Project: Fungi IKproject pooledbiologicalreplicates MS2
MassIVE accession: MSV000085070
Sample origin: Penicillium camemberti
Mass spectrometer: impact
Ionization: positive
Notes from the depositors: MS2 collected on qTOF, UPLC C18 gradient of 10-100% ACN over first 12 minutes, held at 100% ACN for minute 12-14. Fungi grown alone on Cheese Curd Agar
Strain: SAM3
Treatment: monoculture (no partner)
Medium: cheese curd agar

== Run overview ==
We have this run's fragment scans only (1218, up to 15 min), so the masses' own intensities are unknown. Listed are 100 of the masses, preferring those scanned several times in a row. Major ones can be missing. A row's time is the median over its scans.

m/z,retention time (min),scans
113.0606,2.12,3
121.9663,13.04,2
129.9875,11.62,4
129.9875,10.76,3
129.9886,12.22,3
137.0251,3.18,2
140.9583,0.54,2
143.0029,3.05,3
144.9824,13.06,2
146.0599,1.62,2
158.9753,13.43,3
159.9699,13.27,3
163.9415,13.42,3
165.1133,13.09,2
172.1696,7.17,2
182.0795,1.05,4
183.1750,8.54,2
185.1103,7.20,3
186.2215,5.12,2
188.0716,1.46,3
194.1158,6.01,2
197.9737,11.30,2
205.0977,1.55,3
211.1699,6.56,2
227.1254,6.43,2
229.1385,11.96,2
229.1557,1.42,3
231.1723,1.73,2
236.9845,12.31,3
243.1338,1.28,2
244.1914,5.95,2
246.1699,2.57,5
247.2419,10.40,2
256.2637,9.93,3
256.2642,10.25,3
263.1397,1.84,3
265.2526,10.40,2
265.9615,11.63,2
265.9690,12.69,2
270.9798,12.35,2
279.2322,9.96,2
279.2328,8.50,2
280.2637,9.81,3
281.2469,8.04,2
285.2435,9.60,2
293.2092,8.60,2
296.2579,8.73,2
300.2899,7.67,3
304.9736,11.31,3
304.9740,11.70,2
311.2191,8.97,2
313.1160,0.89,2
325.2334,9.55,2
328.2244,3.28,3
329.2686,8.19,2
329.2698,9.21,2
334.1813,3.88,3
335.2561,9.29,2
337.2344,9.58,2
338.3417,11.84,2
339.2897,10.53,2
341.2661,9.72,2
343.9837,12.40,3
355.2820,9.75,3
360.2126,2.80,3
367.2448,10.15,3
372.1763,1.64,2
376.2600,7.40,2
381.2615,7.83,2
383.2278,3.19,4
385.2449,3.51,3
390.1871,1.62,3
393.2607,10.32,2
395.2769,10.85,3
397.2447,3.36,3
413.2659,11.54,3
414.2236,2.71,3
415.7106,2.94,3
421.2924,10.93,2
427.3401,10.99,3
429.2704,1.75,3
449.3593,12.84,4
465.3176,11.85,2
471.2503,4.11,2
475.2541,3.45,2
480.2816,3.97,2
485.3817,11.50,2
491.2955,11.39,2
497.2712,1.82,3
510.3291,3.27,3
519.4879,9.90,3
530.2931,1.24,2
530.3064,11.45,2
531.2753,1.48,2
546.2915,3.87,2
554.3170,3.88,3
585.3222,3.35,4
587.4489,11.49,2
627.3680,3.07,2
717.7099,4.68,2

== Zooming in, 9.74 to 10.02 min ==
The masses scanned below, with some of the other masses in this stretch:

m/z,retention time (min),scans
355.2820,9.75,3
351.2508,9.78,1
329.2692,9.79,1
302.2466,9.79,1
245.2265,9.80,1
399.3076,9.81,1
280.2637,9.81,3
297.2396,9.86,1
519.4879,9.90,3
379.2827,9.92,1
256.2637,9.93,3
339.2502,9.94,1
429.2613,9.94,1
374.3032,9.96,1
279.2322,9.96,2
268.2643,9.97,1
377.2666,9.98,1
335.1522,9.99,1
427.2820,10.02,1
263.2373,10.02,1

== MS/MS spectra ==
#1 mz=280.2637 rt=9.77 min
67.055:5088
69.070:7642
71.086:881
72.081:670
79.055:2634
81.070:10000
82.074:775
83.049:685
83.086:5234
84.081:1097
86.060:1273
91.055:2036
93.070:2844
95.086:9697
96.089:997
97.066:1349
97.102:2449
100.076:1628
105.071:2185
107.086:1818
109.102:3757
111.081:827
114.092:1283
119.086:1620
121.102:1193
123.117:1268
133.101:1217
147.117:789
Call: A weak lead: FA 18:2 amide, C18H33NO, [M+H]+.
Peak assignments: 67.055 = C5H7+; 69.070 = C5H9+; 71.086 = C5H11+; 72.081 = C4H10N+; 79.055 = C6H7+; 81.070 = C6H9+; 83.049 = C5H7O+; 83.086 = C6H11+; 84.081 = C5H10N+; 86.060 = C4H8NO+; 91.055 = C7H7+; 93.070 = C7H9+; 95.086 = C7H11+; 97.066 = C6H9O+; 97.102 = C7H13+; 100.076 = C5H10NO+; 105.071 = C8H9+; 107.086 = C8H11+; 109.102 = C8H13+; 111.081 = C7H11O+; 114.092 = C6H12NO+; 119.086 = C9H11+; 121.102 = C9H13+; 123.117 = C9H15+; 133.101 = C10H13+; 147.117 = C11H15+

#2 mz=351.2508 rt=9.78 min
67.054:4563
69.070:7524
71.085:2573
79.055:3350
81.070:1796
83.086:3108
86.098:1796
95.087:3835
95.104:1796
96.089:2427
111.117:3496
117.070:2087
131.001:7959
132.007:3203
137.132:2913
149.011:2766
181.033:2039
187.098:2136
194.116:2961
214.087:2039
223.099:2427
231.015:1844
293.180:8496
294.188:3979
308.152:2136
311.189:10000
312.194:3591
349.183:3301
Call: Small ions: 111.117 C8H15+, 83.086 C6H11+, 81.070 C6H9+, 79.055 C6H7+, 71.085 C5H11+, 69.070 C5H9+.

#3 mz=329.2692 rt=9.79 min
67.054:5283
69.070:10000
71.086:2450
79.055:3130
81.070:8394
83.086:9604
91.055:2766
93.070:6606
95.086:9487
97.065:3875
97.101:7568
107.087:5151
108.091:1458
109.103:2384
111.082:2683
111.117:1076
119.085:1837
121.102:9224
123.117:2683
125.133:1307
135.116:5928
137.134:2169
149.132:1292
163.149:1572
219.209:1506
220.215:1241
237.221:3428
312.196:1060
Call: [M+H]+ of MG 16:1, C19H36O4.
Peak assignments: 67.054 = C5H7+; 69.070 = C5H9+; 71.086 = C5H11+; 79.055 = C6H7+; 81.070 = C6H9+; 83.086 = C6H11+; 91.055 = C7H7+; 93.070 = C7H9+; 95.086 = C7H11+; 97.065 = C6H9O+; 97.101 = C7H13+; 107.087 = C8H11+; 109.103 = C8H13+; 111.082 = C7H11O+; 111.117 = C8H15+; 121.102 = C9H13+; 123.117 = C9H15+; 125.133 = C9H17+; 135.116 = C10H15+; 137.134 = C10H17+; 149.132 = C11H17+; 163.149 = C12H19+; 237.221 = C16H29O+

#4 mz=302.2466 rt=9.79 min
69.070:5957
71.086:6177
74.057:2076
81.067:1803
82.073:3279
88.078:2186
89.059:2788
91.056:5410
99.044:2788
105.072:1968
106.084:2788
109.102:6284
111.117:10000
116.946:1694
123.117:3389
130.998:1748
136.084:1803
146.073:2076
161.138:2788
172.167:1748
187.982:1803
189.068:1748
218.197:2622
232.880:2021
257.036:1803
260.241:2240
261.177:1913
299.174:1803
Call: Appears at about the same time as scan 1, and together they fit one molecule, C18H33NO, as [M+H]+ there and [M+Na]+ here. The ion is then C18H33NNaO+.

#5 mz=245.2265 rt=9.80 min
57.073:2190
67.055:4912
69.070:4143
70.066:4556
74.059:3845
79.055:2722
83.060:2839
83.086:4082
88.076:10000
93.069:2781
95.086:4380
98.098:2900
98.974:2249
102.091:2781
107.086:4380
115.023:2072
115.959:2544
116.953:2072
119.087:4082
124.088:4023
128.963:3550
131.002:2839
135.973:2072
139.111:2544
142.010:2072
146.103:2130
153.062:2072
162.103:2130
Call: Small ions: 119.087 C9H11+, 107.086 C8H11+, 95.086 C7H11+, 83.086 C6H11+, 79.055 C6H7+, 69.070 C5H9+, 67.055 C5H7+.

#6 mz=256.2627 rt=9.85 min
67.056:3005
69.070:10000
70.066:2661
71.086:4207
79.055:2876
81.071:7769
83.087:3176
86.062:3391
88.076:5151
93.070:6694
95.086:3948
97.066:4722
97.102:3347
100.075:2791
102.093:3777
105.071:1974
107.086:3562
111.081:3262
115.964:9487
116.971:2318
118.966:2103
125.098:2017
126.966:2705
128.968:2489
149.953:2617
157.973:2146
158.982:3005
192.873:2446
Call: Ion formula probably C16H34NO+. A better scan would help confirm this. Much of the strong signal is not assigned to this ion.

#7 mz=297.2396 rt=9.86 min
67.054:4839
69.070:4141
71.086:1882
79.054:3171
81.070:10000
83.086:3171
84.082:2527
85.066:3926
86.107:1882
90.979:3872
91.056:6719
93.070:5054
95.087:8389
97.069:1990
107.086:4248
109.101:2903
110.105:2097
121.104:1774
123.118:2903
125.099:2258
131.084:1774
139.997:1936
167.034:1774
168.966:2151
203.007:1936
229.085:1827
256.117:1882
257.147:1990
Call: Small ions: 93.070 C7H9+, 84.082 C5H10N+, 83.086 C6H11+, 81.070 C6H9+, 79.054 C6H7+, 71.086 C5H11+, 69.070 C5H9+.

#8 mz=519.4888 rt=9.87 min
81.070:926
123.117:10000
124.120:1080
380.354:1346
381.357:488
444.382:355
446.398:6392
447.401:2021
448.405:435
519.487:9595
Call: C33H63N2O2+; most likely C33H62N2O2 as [M+H]+. No structure assigned.
Chance of each structure for C33H62N2O2 [M+H]+: CCCCCCCCCCCCCCCCCCCCC1CC(=O)N(C2CC(C)(C)NC(C)(C)C2)C1=O (in silico) 19%; other 81%
Peak assignments: 81.070 = C6H9+; 123.117 = C9H15+; 380.354 = C24H46NO2+; 446.398 = C29H52NO2+; 519.487 = C33H63N2O2+ precursor

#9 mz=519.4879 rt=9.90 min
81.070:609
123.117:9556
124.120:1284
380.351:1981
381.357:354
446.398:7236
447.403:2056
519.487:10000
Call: C33H63N2O2+; most likely C33H62N2O2 as [M+H]+. No structure assigned.
Chance of each structure for C33H62N2O2 [M+H]+: CCCCCCCCCCCCCCCCCCCCC1CC(=O)N(C2CC(C)(C)NC(C)(C)C2)C1=O (in silico) 19%; other 81%
Peak assignments: 81.070 = C6H9+; 123.117 = C9H15+; 446.398 = C29H52NO2+; 519.487 = C33H63N2O2+ precursor

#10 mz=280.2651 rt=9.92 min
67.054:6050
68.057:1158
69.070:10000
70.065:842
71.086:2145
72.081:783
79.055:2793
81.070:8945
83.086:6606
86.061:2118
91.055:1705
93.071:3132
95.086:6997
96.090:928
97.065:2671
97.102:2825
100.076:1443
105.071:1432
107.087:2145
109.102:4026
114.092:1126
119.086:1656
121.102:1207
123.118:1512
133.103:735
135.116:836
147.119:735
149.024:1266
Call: A weak lead: FA 18:2 amide, C18H33NO, [M+H]+.
Peak assignments: 67.054 = C5H7+; 69.070 = C5H9+; 70.065 = C4H8N+; 71.086 = C5H11+; 72.081 = C4H10N+; 79.055 = C6H7+; 81.070 = C6H9+; 83.086 = C6H11+; 86.061 = C4H8NO+; 91.055 = C7H7+; 93.071 = C7H9+; 95.086 = C7H11+; 97.065 = C6H9O+; 97.102 = C7H13+; 100.076 = C5H10NO+; 105.071 = C8H9+; 107.087 = C8H11+; 109.102 = C8H13+; 114.092 = C6H12NO+; 119.086 = C9H11+; 121.102 = C9H13+; 123.118 = C9H15+; 135.116 = C10H15+

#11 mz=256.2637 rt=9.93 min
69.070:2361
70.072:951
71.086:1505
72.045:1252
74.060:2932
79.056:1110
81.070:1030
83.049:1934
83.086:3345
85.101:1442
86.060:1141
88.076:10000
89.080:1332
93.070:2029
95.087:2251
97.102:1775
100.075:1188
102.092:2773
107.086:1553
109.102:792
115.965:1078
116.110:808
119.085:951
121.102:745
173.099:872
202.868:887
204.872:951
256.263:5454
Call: C16H34NO+; most likely C16H33NO as [M+H]+. No structure assigned.
Peak assignments: 69.070 = C5H9+; 71.086 = C5H11+; 72.045 = C3H6NO+; 74.060 = C3H8NO+; 81.070 = C6H9+; 83.049 = C5H7O+; 83.086 = C6H11+; 85.101 = C6H13+; 86.060 = C4H8NO+; 88.076 = C4H10NO+; 93.070 = C7H9+; 95.087 = C7H11+; 97.102 = C7H13+; 102.092 = C5H12NO+; 107.086 = C8H11+; 109.102 = C8H13+; 121.102 = C9H13+; 256.263 = C16H34NO+ precursor

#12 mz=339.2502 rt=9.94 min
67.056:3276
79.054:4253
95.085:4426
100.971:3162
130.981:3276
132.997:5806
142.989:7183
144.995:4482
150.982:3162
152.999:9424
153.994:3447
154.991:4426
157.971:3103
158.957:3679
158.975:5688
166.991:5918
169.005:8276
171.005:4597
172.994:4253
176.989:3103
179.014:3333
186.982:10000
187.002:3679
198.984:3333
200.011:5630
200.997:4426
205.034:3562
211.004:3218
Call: Small ions: 95.085 C7H11+, 79.054 C6H7+.

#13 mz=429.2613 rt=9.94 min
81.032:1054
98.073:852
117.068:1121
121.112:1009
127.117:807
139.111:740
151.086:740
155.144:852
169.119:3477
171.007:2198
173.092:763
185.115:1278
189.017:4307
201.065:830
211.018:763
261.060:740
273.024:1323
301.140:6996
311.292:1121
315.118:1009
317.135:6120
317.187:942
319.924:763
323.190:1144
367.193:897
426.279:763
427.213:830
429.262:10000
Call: Small ions: 173.092 C7H13N2O3+, 155.144 C10H19O+.

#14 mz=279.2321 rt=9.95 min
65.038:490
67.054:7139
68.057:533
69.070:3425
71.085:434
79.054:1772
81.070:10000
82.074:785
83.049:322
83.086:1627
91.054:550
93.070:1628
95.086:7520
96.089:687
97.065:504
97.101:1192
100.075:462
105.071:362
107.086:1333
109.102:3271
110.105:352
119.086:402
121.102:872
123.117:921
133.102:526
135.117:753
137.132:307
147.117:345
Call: Ion formula C18H31O2+; adduct and structure open. Class: Fatty Acyls.
Peak assignments: 65.038 = C5H5+; 67.054 = C5H7+; 69.070 = C5H9+; 71.085 = C5H11+; 79.054 = C6H7+; 81.070 = C6H9+; 83.086 = C6H11+; 91.054 = C7H7+; 93.070 = C7H9+; 95.086 = C7H11+; 97.065 = C6H9O+; 97.101 = C7H13+; 107.086 = C8H11+; 109.102 = C8H13+; 119.086 = C9H11+; 121.102 = C9H13+; 123.117 = C9H15+; 133.102 = C10H13+; 135.117 = C10H15+

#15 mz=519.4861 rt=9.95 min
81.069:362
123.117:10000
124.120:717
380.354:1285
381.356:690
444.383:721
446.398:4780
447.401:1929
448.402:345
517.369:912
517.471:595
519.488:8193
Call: Small ions: 123.117 C9H15+. Candidate ion formulas, none certain: C33H63N2O2+, score 0.18.

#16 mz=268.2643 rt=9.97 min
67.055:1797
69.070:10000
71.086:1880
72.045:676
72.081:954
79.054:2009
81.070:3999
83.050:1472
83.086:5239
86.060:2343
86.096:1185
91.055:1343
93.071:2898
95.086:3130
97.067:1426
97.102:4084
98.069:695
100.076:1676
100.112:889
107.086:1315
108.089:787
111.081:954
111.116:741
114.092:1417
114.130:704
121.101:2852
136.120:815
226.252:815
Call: Ion formula C17H34NO+; adduct and structure open.
Peak assignments: 67.055 = C5H7+; 69.070 = C5H9+; 71.086 = C5H11+; 72.045 = C3H6NO+; 72.081 = C4H10N+; 79.054 = C6H7+; 81.070 = C6H9+; 83.050 = C5H7O+; 83.086 = C6H11+; 86.060 = C4H8NO+; 86.096 = C5H12N+; 91.055 = C7H7+; 93.071 = C7H9+; 95.086 = C7H11+; 97.102 = C7H13+; 100.076 = C5H10NO+; 100.112 = C6H14N+; 107.086 = C8H11+; 111.081 = C7H11O+; 111.116 = C8H15+; 114.092 = C6H12NO+; 121.101 = C9H13+; 226.252 = C15H32N+

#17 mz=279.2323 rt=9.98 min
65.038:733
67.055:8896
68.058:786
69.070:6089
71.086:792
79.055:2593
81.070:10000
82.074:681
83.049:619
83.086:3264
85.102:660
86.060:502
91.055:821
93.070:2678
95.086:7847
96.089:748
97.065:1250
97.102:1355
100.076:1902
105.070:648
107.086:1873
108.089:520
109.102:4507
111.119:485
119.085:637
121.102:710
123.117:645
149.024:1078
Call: Ion formula C18H31O2+; adduct and structure open. Class: Fatty Acyls.
Peak assignments: 65.038 = C5H5+; 67.055 = C5H7+; 69.070 = C5H9+; 71.086 = C5H11+; 79.055 = C6H7+; 81.070 = C6H9+; 83.049 = C5H7O+; 83.086 = C6H11+; 85.102 = C6H13+; 91.055 = C7H7+; 93.070 = C7H9+; 95.086 = C7H11+; 97.065 = C6H9O+; 97.102 = C7H13+; 105.070 = C8H9+; 107.086 = C8H11+; 109.102 = C8H13+; 119.085 = C9H11+; 121.102 = C9H13+; 123.117 = C9H15+

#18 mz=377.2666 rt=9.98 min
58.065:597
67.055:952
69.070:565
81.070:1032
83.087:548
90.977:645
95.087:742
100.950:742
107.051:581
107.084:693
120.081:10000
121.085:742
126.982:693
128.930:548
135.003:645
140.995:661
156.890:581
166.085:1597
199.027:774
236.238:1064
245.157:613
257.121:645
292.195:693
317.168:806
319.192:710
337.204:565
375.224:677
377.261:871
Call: Small ions: 120.081 C8H10N+, 81.070 C6H9+, 69.070 C5H9+, 67.055 C5H7+, 58.065 C3H8N+.

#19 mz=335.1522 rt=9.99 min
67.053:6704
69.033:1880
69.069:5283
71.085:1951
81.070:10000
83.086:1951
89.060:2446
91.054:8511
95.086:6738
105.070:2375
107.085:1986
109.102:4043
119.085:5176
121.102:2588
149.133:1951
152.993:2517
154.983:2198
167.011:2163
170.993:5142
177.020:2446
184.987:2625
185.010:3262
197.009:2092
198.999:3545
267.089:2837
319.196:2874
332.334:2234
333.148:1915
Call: Neutral losses: C5H8 to 267.089. Small ions: 149.133 C11H17+, 121.102 C9H13+, 119.085 C9H11+, 109.102 C8H13+, 105.070 C8H9+, 95.086 C7H11+, 91.054 C7H7+, 89.060 C4H9O2+, 83.086 C6H11+, 81.070 C6H9+, 71.085 C5H11+, 69.069 C5H9+. Candidate ion formulas, none certain: C15H27O6S+, score 0.38.

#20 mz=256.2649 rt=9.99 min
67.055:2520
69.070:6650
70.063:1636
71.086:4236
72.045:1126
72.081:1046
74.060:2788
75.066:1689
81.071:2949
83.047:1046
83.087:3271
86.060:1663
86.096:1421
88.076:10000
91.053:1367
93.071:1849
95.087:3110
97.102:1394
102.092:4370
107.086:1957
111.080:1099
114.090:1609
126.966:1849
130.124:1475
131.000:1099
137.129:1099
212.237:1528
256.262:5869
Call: Small ions: 102.092 C5H12NO+, 97.102 C7H13+, 88.076 C4H10NO+, 86.096 C5H12N+, 86.060 C4H8NO+, 83.087 C6H11+, 74.060 C3H8NO+, 72.081 C4H10N+, 72.045 C3H6NO+, 71.086 C5H11+, 69.070 C5H9+. Candidate ion formulas, none certain: C16H34NO+, score 0.40.

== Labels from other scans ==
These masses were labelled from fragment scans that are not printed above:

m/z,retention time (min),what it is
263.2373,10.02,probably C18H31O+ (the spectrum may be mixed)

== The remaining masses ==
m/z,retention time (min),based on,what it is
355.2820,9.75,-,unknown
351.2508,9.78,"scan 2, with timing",probably [M+Na]+ of the molecule that gives 329.2692 (MG 16:1)
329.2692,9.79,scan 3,"MG 16:1, C19H36O4 [M+H]+"
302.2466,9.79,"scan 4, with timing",probably [M+Na]+ of the molecule that gives 280.2637 (tentatively FA 18:2 amide)
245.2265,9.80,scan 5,unknown
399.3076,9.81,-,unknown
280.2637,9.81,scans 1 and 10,"tentatively FA 18:2 amide, C18H33NO [M+H]+"
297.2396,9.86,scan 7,unknown
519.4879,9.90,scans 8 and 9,probably C33H62N2O2 [M+H]+
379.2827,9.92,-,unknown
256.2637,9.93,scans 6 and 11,probably C16H33NO [M+H]+
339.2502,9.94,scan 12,unknown
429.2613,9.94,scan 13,unknown
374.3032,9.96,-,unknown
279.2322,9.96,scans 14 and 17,C18H31O2+
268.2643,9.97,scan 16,C17H34NO+
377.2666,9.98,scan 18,unknown
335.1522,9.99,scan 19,unknown
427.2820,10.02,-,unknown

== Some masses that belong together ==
- At 9.79 min, 2 masses probably come from one molecule, MG 16:1 (C19H36O4): 329.2692 [M+H]+ and 351.2508 [M+Na]+.
- At 9.81 min, 2 masses probably come from one molecule, tentatively FA 18:2 amide (C18H33NO): 280.2637 [M+H]+ and 302.2466 [M+Na]+.